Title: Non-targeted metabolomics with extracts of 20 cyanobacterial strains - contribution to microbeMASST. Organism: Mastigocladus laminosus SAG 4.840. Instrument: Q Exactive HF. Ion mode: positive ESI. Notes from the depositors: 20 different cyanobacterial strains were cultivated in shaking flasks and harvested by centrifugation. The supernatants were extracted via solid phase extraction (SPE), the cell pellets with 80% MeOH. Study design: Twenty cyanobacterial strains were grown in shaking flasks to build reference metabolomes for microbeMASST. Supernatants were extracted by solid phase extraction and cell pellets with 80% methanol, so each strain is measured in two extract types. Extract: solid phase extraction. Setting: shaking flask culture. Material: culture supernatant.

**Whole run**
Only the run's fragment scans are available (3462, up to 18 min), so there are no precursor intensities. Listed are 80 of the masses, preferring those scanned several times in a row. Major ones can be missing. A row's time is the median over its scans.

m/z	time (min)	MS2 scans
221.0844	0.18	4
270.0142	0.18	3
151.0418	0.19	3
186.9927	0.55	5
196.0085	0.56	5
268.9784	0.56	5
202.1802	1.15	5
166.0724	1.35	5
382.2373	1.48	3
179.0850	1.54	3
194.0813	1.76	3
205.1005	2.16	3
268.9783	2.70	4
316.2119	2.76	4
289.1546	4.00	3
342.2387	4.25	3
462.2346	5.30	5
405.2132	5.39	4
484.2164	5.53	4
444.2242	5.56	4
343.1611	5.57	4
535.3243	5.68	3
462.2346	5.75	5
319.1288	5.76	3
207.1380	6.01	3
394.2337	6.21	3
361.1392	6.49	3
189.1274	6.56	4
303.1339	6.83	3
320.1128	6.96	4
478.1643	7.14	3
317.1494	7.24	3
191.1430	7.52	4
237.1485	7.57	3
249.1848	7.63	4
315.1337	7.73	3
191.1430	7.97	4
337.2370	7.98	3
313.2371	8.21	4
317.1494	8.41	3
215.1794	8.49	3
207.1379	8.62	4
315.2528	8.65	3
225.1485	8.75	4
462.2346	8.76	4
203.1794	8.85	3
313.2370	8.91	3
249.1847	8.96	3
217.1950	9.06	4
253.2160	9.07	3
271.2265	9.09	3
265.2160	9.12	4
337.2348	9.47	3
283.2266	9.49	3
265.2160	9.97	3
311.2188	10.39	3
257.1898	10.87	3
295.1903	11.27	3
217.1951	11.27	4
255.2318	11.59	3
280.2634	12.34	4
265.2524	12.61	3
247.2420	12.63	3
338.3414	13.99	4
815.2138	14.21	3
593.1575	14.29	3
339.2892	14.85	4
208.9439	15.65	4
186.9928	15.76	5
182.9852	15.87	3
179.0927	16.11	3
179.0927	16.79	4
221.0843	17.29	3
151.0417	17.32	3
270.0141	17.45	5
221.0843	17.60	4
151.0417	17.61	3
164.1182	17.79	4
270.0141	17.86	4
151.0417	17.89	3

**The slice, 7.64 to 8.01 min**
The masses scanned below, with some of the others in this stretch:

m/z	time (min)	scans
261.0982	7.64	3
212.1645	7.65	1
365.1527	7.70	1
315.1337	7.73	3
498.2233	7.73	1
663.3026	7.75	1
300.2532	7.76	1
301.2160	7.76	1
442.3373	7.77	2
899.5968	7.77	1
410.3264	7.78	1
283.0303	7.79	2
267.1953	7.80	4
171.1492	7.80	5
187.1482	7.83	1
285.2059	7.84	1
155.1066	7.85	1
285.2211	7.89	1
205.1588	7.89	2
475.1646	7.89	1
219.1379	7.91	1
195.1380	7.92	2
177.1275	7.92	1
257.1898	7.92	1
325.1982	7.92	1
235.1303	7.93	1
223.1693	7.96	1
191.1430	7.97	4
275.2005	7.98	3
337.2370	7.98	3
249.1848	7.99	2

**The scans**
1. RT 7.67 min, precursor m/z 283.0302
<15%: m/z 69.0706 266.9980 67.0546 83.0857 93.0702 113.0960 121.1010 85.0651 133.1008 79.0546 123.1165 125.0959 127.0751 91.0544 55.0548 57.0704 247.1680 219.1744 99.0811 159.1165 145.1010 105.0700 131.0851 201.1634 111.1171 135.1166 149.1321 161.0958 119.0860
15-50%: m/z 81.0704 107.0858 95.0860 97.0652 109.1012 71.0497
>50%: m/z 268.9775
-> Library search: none. Formula: undetermined. By mass alone: 81.0704 C6H9+, 79.0546 C6H7+, 71.0497 C4H7O+, 67.0546 C5H7+, 57.0704 C4H9+, 55.0548 C4H7+.

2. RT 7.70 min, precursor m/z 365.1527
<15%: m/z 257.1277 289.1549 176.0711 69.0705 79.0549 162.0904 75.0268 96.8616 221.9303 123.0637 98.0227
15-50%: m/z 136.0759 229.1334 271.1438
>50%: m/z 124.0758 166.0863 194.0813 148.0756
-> Ion C18H25N2O4S+, likely [M+H]+ of C18H24N2O4S; structure open. Confidence 0.74.
Fragment ions:
289.1549 C16H21N2O3+ (loss of C2H4OS)
271.1438 C16H19N2O2+ (loss of C2H6O2S)
229.1334 C14H17N2O+ (loss of C4H8O3S)
194.0813 C10H12NO3+ (loss of C8H13NOS)
176.0711 C10H10NO2+ (loss of C8H15NO2S)
166.0863 C9H12NO2+ (loss of C9H13NO2S)
148.0756 C9H10NO+
136.0759 C8H10NO+
124.0758 C7H10NO+
79.0549 C6H7+
75.0268 C3H7S+
69.0705 C5H9+

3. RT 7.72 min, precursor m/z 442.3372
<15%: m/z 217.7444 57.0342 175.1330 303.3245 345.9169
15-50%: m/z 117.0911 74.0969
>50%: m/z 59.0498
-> Composition C21H48NO8+; not identified further. Confidence 0.93.
Fragment ions:
175.1330 C9H19O3+
117.0911 C6H13O2+
59.0498 C3H7O+
57.0342 C3H5O+

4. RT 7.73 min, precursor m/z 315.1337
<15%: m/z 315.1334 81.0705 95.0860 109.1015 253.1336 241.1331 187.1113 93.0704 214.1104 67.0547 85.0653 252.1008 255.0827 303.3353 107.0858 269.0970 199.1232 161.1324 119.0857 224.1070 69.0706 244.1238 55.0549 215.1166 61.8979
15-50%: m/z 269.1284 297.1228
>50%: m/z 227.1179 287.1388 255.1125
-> Ion C17H19N2O4+, likely [M+H]+ of C17H18N2O4; structure open. Confidence 0.78.
Fragment ions:
315.1334 precursor
287.1388 C16H19N2O3+ (loss of CO)
269.1284 C16H17N2O2+ (loss of CH2O2)
255.1125 C15H15N2O2+ (loss of C2H4O2)
253.1336 C16H17N2O+ (loss of CH2O3)
227.1179 C14H15N2O+ (loss of C3H4O3)
187.1113 C13H15O+ (loss of C4H4N2O3)
109.1015 C8H13+
95.0860 C7H11+
93.0704 C7H9+
85.0653 C5H9O+
81.0705 C6H9+
67.0547 C5H7+
Chance of each structure for C17H18N2O4 [M+H]+:
0.23 C=CC1=C(C)C(=O)NC1=Cc1[nH]c(C=O)c(CCC(=O)O)c1C
0.06 C=CC1=C(C)C(=Cc2[nH]c(C=O)c(CCC(=O)O)c2C)NC1=O
0.71 other

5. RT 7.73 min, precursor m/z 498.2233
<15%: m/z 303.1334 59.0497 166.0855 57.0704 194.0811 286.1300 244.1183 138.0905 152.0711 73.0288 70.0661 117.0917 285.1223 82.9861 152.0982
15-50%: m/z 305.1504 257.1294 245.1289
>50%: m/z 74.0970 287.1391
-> Composition C26H32N3O7+; not identified further. Confidence 0.92. Class: Tetrapyrroles and derivatives.
Fragment ions:
305.1504 C16H21N2O4+ (loss of C10H11NO3)
287.1391 C16H19N2O3+
286.1300 C13H20NO6+
257.1294 C15H17N2O2+
245.1289 C14H17N2O2+
244.1183 C11H18NO5+
194.0811 C10H12NO3+
152.0711 C8H10NO2+
117.0917 C6H13O2+
74.0970 C4H12N+
73.0288 C3H5O2+
70.0661 C4H8N+
59.0497 C3H7O+
57.0704 C4H9+

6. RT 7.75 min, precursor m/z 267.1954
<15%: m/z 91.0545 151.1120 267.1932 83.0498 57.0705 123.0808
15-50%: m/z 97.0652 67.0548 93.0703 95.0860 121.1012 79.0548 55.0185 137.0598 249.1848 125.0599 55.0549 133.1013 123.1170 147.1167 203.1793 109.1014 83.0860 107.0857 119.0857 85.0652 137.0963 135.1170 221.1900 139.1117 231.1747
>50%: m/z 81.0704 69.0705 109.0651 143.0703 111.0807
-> Composition C16H27O3+; not identified further. Confidence 1.00.
Fragment ions:
267.1932 precursor
249.1848 C16H25O2+ (loss of H2O)
231.1747 C16H23O+ (loss of 2 H2O)
221.1900 C15H25O+ (loss of CH2O2)
203.1793 C15H23+ (loss of CH2O2 + H2O)
151.1120 C10H15O+ (loss of C6H12O2)
147.1167 C11H15+ (loss of C5H12O3)
143.0703 C7H11O3+ (loss of C9H16)
139.1117 C9H15O+ (loss of C7H12O2)
137.0963 C9H13O+ (loss of C7H14O2)
137.0598 C8H9O2+ (loss of C8H18O)
135.1170 C10H15+ (loss of C6H12O3)
133.1013 C10H13+ (loss of C6H14O3)
125.0599 C7H9O2+ (loss of C9H18O)
123.1170 C9H15+ (loss of C7H12O3)
123.0808 C8H11O+ (loss of C8H16O2)
121.1012 C9H13+ (loss of C7H14O3)
119.0857 C9H11+ (loss of C7H16O3)
111.0807 C7H11O+ (loss of C9H16O2)
109.1014 C8H13+ (loss of C8H14O3)
109.0651 C7H9O+ (loss of C9H18O2)
107.0857 C8H11+ (loss of C8H16O3)
97.0652 C6H9O+ (loss of C10H18O2)
95.0860 C7H11+ (loss of C9H16O3)
93.0703 C7H9+ (loss of C9H18O3)
91.0545 C7H7+ (loss of C9H20O3)
85.0652 C5H9O+ (loss of C11H18O2)
83.0860 C6H11+ (loss of C10H16O3)
83.0498 C5H7O+ (loss of C11H20O2)
81.0704 C6H9+ (loss of C10H18O3)
79.0548 C6H7+ (loss of C10H20O3)
69.0705 C5H9+ (loss of C11H18O3)
67.0548 C5H7+
57.0705 C4H9+
55.0549 C4H7+
55.0185 C3H3O+

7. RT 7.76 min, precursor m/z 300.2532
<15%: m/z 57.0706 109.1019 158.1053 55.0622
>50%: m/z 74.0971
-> Ion C17H34NO3+, likely [M+H]+ of C17H33NO3; structure open. Confidence 0.83.
Fragment ions:
109.1019 C8H13+ (loss of C9H21NO3)
74.0971 C4H12N+
57.0706 C4H9+

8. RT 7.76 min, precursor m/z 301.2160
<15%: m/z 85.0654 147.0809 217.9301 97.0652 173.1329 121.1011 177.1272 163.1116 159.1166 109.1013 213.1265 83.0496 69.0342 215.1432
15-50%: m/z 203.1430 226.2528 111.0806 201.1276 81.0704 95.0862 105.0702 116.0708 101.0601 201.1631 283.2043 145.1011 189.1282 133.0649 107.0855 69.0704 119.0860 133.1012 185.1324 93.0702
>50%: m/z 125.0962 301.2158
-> Composition C20H29O2+; not identified further. Confidence 1.00.
Fragment ions:
301.2158 precursor
215.1432 C15H19O+ (loss of C5H10O)
203.1430 C14H19O+ (loss of C6H10O)
201.1276 C14H17O+ (loss of C6H12O)
189.1282 C13H17O+ (loss of C7H12O)
185.1324 C14H17+ (loss of C6H12O2)
177.1272 C12H17O+ (loss of C8H12O)
173.1329 C13H17+ (loss of C7H12O2)
163.1116 C11H15O+ (loss of C9H14O)
159.1166 C12H15+ (loss of C8H14O2)
147.0809 C10H11O+ (loss of C10H18O)
145.1011 C11H13+ (loss of C9H16O2)
133.1012 C10H13+ (loss of C10H16O2)
133.0649 C9H9O+ (loss of C11H20O)
125.0962 C8H13O+ (loss of C12H16O)
121.1011 C9H13+ (loss of C11H16O2)
119.0860 C9H11+ (loss of C11H18O2)
111.0806 C7H11O+ (loss of C13H18O)
109.1013 C8H13+ (loss of C12H16O2)
107.0855 C8H11+ (loss of C12H18O2)
105.0702 C8H9+ (loss of C12H20O2)
101.0601 C5H9O2+
97.0652 C6H9O+
95.0862 C7H11+
93.0702 C7H9+
85.0654 C5H9O+
83.0496 C5H7O+
81.0704 C6H9+
69.0704 C5H9+
69.0342 C4H5O+

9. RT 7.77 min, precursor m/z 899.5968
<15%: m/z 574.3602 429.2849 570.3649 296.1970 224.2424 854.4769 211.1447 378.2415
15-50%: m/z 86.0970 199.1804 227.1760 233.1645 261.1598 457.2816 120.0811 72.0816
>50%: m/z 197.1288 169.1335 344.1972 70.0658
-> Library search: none. Formula: undetermined. By mass alone: 169.1335 C9H17N2O+, 120.0811 C8H10N+, 86.0970 C5H12N+, 70.0658 C4H8N+.

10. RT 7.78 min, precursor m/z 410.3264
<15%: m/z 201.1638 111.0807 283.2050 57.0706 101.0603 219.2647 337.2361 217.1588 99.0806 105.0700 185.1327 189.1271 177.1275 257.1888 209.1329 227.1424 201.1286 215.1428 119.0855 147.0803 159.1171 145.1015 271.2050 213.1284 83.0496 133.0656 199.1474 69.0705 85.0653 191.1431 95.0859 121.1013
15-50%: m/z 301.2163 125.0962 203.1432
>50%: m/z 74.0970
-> Composition C24H44NO4+; not identified further. Confidence 0.92.
Fragment ions:
217.1588 C15H21O+
203.1432 C14H19O+
201.1638 C15H21+
125.0962 C8H13O+
111.0807 C7H11O+
101.0603 C5H9O2+
99.0806 C6H11O+
74.0970 C4H12N+
57.0706 C4H9+

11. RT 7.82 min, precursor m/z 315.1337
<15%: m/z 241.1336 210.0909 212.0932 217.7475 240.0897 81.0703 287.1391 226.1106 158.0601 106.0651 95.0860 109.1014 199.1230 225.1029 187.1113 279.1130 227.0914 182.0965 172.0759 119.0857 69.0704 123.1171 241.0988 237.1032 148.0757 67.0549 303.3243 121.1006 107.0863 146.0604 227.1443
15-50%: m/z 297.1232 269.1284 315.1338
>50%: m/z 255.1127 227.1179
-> Ion C17H19N2O4+, likely [M+H]+ of C17H18N2O4; structure open. Confidence 0.96.
Fragment ions:
315.1338 precursor
297.1232 C17H17N2O3+ (loss of H2O)
269.1284 C16H17N2O2+ (loss of CH2O2)
255.1127 C15H15N2O2+ (loss of C2H4O2)
241.1336 C15H17N2O+ (loss of C2H2O3)
227.1179 C14H15N2O+ (loss of C3H4O3)
212.0932 C10H14NO4+ (loss of C7H5N)
210.0909 C14H12NO+ (loss of C3H7NO3)

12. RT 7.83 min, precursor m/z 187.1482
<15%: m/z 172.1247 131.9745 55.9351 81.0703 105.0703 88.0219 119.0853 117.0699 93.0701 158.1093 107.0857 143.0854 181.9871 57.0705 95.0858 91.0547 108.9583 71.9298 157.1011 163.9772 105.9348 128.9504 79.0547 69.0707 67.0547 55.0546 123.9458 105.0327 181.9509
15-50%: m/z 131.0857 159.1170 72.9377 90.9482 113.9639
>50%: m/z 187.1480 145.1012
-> Composition C14H19+; not identified further. Confidence 1.00.
Fragment ions:
187.1480 precursor
172.1247 C13H16+•
159.1170 C12H15+ (loss of C2H4)
157.1011 C12H13+ (loss of C2H6)
145.1012 C11H13+ (loss of C3H6)
143.0854 C11H11+ (loss of C3H8)
131.0857 C10H11+ (loss of C4H8)
119.0853 C9H11+ (loss of C5H8)
117.0699 C9H9+ (loss of C5H10)
107.0857 C8H11+ (loss of C6H8)
105.0703 C8H9+ (loss of C6H10)
95.0858 C7H11+ (loss of C7H8)
93.0701 C7H9+ (loss of C7H10)
91.0547 C7H7+ (loss of C7H12)
81.0703 C6H9+ (loss of C8H10)
57.0705 C4H9+ (loss of C10H10)

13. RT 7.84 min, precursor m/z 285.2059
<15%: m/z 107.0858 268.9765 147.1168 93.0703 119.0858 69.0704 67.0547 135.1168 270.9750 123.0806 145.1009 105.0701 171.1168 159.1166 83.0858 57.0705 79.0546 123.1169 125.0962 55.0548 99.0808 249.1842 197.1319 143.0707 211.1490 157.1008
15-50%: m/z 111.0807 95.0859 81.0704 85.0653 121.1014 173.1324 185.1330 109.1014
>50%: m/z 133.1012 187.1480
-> Ion C16H29O4+, likely [M+H]+ of C16H28O4; structure open. Confidence 0.82.
Fragment ions:
187.1480 C14H19+
185.1330 C14H17+
173.1324 C13H17+
171.1168 C13H15+
147.1168 C11H15+
145.1009 C11H13+
143.0707 C7H11O3+ (loss of C9H18O)
135.1168 C10H15+ (loss of C6H14O4)
133.1012 C10H13+
125.0962 C8H13O+ (loss of C8H16O3)
123.1169 C9H15+ (loss of C7H14O4)
123.0806 C8H11O+ (loss of C8H18O3)
121.1014 C9H13+ (loss of C7H16O4)
119.0858 C9H11+
111.0807 C7H11O+ (loss of C9H18O3)
109.1014 C8H13+ (loss of C8H16O4)
107.0858 C8H11+ (loss of C8H18O4)
105.0701 C8H9+
99.0808 C6H11O+ (loss of C10H18O3)
95.0859 C7H11+ (loss of C9H18O4)
93.0703 C7H9+ (loss of C9H20O4)
85.0653 C5H9O+
83.0858 C6H11+
81.0704 C6H9+
79.0546 C6H7+
69.0704 C5H9+
67.0547 C5H7+
57.0705 C4H9+
55.0548 C4H7+

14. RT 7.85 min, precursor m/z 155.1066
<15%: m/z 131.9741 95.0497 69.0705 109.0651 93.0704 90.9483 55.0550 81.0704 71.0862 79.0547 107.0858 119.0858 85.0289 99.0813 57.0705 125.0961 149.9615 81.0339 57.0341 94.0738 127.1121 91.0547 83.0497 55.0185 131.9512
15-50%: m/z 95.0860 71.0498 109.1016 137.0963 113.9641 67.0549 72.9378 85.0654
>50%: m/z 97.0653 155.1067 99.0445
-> Composition C9H15O2+; not identified further. Confidence 1.00.
Fragment ions:
155.1067 precursor
137.0963 C9H13O+ (loss of H2O)
119.0858 C9H11+ (loss of 2 H2O)
109.1016 C8H13+ (loss of CH2O2)
109.0651 C7H9O+ (loss of C2H6O)
107.0858 C8H11+ (loss of CH4O2)
99.0813 C6H11O+ (loss of C3H4O)
99.0445 C5H7O2+ (loss of C4H8)
97.0653 C6H9O+ (loss of C3H6O)
95.0860 C7H11+ (loss of C2H4O2)
95.0497 C6H7O+ (loss of C3H8O)
93.0704 C7H9+ (loss of C2H6O2)
85.0654 C5H9O+ (loss of C4H6O)
85.0289 C4H5O2+ (loss of C5H10)
81.0704 C6H9+ (loss of C3H6O2)
79.0547 C6H7+ (loss of C3H8O2)
71.0862 C5H11+ (loss of C4H4O2)
71.0498 C4H7O+ (loss of C5H8O)
69.0705 C5H9+ (loss of C4H6O2)
67.0549 C5H7+ (loss of C4H8O2)
55.0550 C4H7+ (loss of C5H8O2)

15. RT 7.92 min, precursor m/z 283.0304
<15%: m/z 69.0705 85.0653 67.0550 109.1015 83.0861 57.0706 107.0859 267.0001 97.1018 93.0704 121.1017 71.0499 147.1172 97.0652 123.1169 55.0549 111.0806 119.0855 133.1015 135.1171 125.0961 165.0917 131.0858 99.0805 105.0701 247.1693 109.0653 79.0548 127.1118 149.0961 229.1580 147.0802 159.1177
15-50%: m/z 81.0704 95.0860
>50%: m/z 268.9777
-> Likely inorganic or metal-containing ion. A better scan would help confirm this. Confidence 0.78.

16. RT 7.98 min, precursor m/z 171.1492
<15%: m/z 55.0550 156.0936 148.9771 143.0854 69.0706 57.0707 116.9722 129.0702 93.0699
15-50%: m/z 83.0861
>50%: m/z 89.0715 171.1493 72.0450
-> Ion C9H19N2O+, likely [M+H]+ of C9H18N2O; structure open. Confidence 0.90.
Fragment ions:
171.1493 precursor
89.0715 C3H9N2O+ (loss of C6H10)
83.0861 C6H11+ (loss of C3H8N2O)
72.0450 C3H6NO+ (loss of C6H13N)
55.0550 C4H7+ (loss of C5H12N2O)
Chance of each structure for C9H18N2O [M+H]+:
0.28 3-Cyclohexyl-1,1-dimethylurea, CN(C)C(=O)NC1CCCCC1
0.72 other

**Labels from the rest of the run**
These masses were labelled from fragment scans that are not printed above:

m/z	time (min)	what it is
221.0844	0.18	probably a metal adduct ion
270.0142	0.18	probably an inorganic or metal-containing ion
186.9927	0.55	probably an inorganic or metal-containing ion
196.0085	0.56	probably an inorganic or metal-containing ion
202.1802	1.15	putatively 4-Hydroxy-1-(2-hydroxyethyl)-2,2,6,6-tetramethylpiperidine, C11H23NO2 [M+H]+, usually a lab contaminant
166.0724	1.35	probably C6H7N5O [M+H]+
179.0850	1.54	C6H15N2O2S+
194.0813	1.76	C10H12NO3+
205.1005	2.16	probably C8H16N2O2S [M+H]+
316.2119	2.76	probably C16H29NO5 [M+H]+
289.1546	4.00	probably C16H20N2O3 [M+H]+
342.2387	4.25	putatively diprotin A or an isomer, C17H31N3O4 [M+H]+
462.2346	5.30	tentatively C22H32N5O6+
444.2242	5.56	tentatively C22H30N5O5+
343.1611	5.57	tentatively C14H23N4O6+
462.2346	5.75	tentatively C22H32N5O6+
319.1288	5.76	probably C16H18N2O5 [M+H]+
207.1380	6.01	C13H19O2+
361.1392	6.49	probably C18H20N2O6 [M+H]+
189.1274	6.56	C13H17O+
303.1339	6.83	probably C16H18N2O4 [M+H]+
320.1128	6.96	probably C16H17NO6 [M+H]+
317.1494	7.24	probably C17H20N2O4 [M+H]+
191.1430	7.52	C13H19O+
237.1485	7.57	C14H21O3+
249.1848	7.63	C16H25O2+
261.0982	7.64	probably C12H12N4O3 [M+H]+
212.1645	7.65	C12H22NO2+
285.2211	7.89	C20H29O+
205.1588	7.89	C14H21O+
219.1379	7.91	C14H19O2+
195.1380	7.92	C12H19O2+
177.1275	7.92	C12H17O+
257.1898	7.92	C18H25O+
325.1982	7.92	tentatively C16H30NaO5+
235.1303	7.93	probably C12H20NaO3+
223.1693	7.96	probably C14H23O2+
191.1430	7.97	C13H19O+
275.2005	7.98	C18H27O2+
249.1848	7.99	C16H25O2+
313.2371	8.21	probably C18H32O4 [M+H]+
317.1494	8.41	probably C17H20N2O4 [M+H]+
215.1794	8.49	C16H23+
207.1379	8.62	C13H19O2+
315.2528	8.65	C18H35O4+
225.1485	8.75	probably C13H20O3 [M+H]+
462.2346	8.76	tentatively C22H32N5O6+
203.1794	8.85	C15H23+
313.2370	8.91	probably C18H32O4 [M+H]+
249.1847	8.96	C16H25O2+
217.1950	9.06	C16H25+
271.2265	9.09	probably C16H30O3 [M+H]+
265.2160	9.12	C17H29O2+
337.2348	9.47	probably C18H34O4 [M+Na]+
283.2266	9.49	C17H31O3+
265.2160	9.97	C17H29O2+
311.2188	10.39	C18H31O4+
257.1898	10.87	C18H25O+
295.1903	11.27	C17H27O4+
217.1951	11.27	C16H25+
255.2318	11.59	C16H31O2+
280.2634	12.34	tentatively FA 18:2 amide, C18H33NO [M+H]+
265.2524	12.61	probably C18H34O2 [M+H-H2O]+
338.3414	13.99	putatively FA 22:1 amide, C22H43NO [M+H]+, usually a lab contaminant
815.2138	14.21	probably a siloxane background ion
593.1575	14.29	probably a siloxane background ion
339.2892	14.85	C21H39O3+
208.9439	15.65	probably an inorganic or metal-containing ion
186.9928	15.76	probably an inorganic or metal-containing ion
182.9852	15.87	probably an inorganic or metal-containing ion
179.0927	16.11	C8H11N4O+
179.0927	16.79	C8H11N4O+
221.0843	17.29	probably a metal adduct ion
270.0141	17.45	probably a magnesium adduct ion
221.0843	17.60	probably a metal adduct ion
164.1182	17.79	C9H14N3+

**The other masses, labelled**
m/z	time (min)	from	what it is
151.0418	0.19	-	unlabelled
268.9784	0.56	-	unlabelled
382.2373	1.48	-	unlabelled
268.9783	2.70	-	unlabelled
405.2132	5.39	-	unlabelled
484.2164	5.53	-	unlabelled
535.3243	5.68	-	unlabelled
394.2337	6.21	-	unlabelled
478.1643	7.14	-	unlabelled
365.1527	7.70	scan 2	probably C18H24N2O4S [M+H]+
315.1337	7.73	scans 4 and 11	probably C17H18N2O4 [M+H]+
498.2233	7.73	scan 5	C26H32N3O7+
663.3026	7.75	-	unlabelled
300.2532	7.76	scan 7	probably C17H33NO3 [M+H]+
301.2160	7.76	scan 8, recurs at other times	C20H29O2+ (perhaps background, or a peak's tail)
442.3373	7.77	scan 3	C21H48NO8+
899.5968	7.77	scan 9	unlabelled
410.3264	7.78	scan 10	C24H44NO4+
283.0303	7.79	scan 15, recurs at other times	probably an inorganic or metal-containing ion (perhaps background, or a peak's tail)
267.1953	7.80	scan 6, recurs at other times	C16H27O3+ (perhaps background, or a peak's tail)
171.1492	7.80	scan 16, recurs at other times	probably C9H18N2O [M+H]+ (perhaps background, or a peak's tail)
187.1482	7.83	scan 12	C14H19+
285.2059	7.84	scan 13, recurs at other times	probably C16H28O4 [M+H]+ (perhaps background, or a peak's tail)
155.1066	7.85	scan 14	C9H15O2+
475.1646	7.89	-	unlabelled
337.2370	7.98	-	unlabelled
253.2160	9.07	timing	probably [M+H-H2O]+ of the molecule that gives 271.2265 (C16H30O3)
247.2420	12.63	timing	probably [M+H-2H2O]+ of the molecule that gives 265.2524 (C18H34O2)
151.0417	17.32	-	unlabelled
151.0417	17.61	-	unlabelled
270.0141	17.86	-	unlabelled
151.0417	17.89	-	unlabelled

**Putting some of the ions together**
- At 9.09 min, 2 masses probably come from one molecule, C16H30O3: 271.2265 [M+H]+ and 253.2160 [M+H-H2O]+.
- At 12.61 min, 2 masses probably come from one molecule, C18H34O2: 265.2524 [M+H-H2O]+ and 247.2420 [M+H-2H2O]+.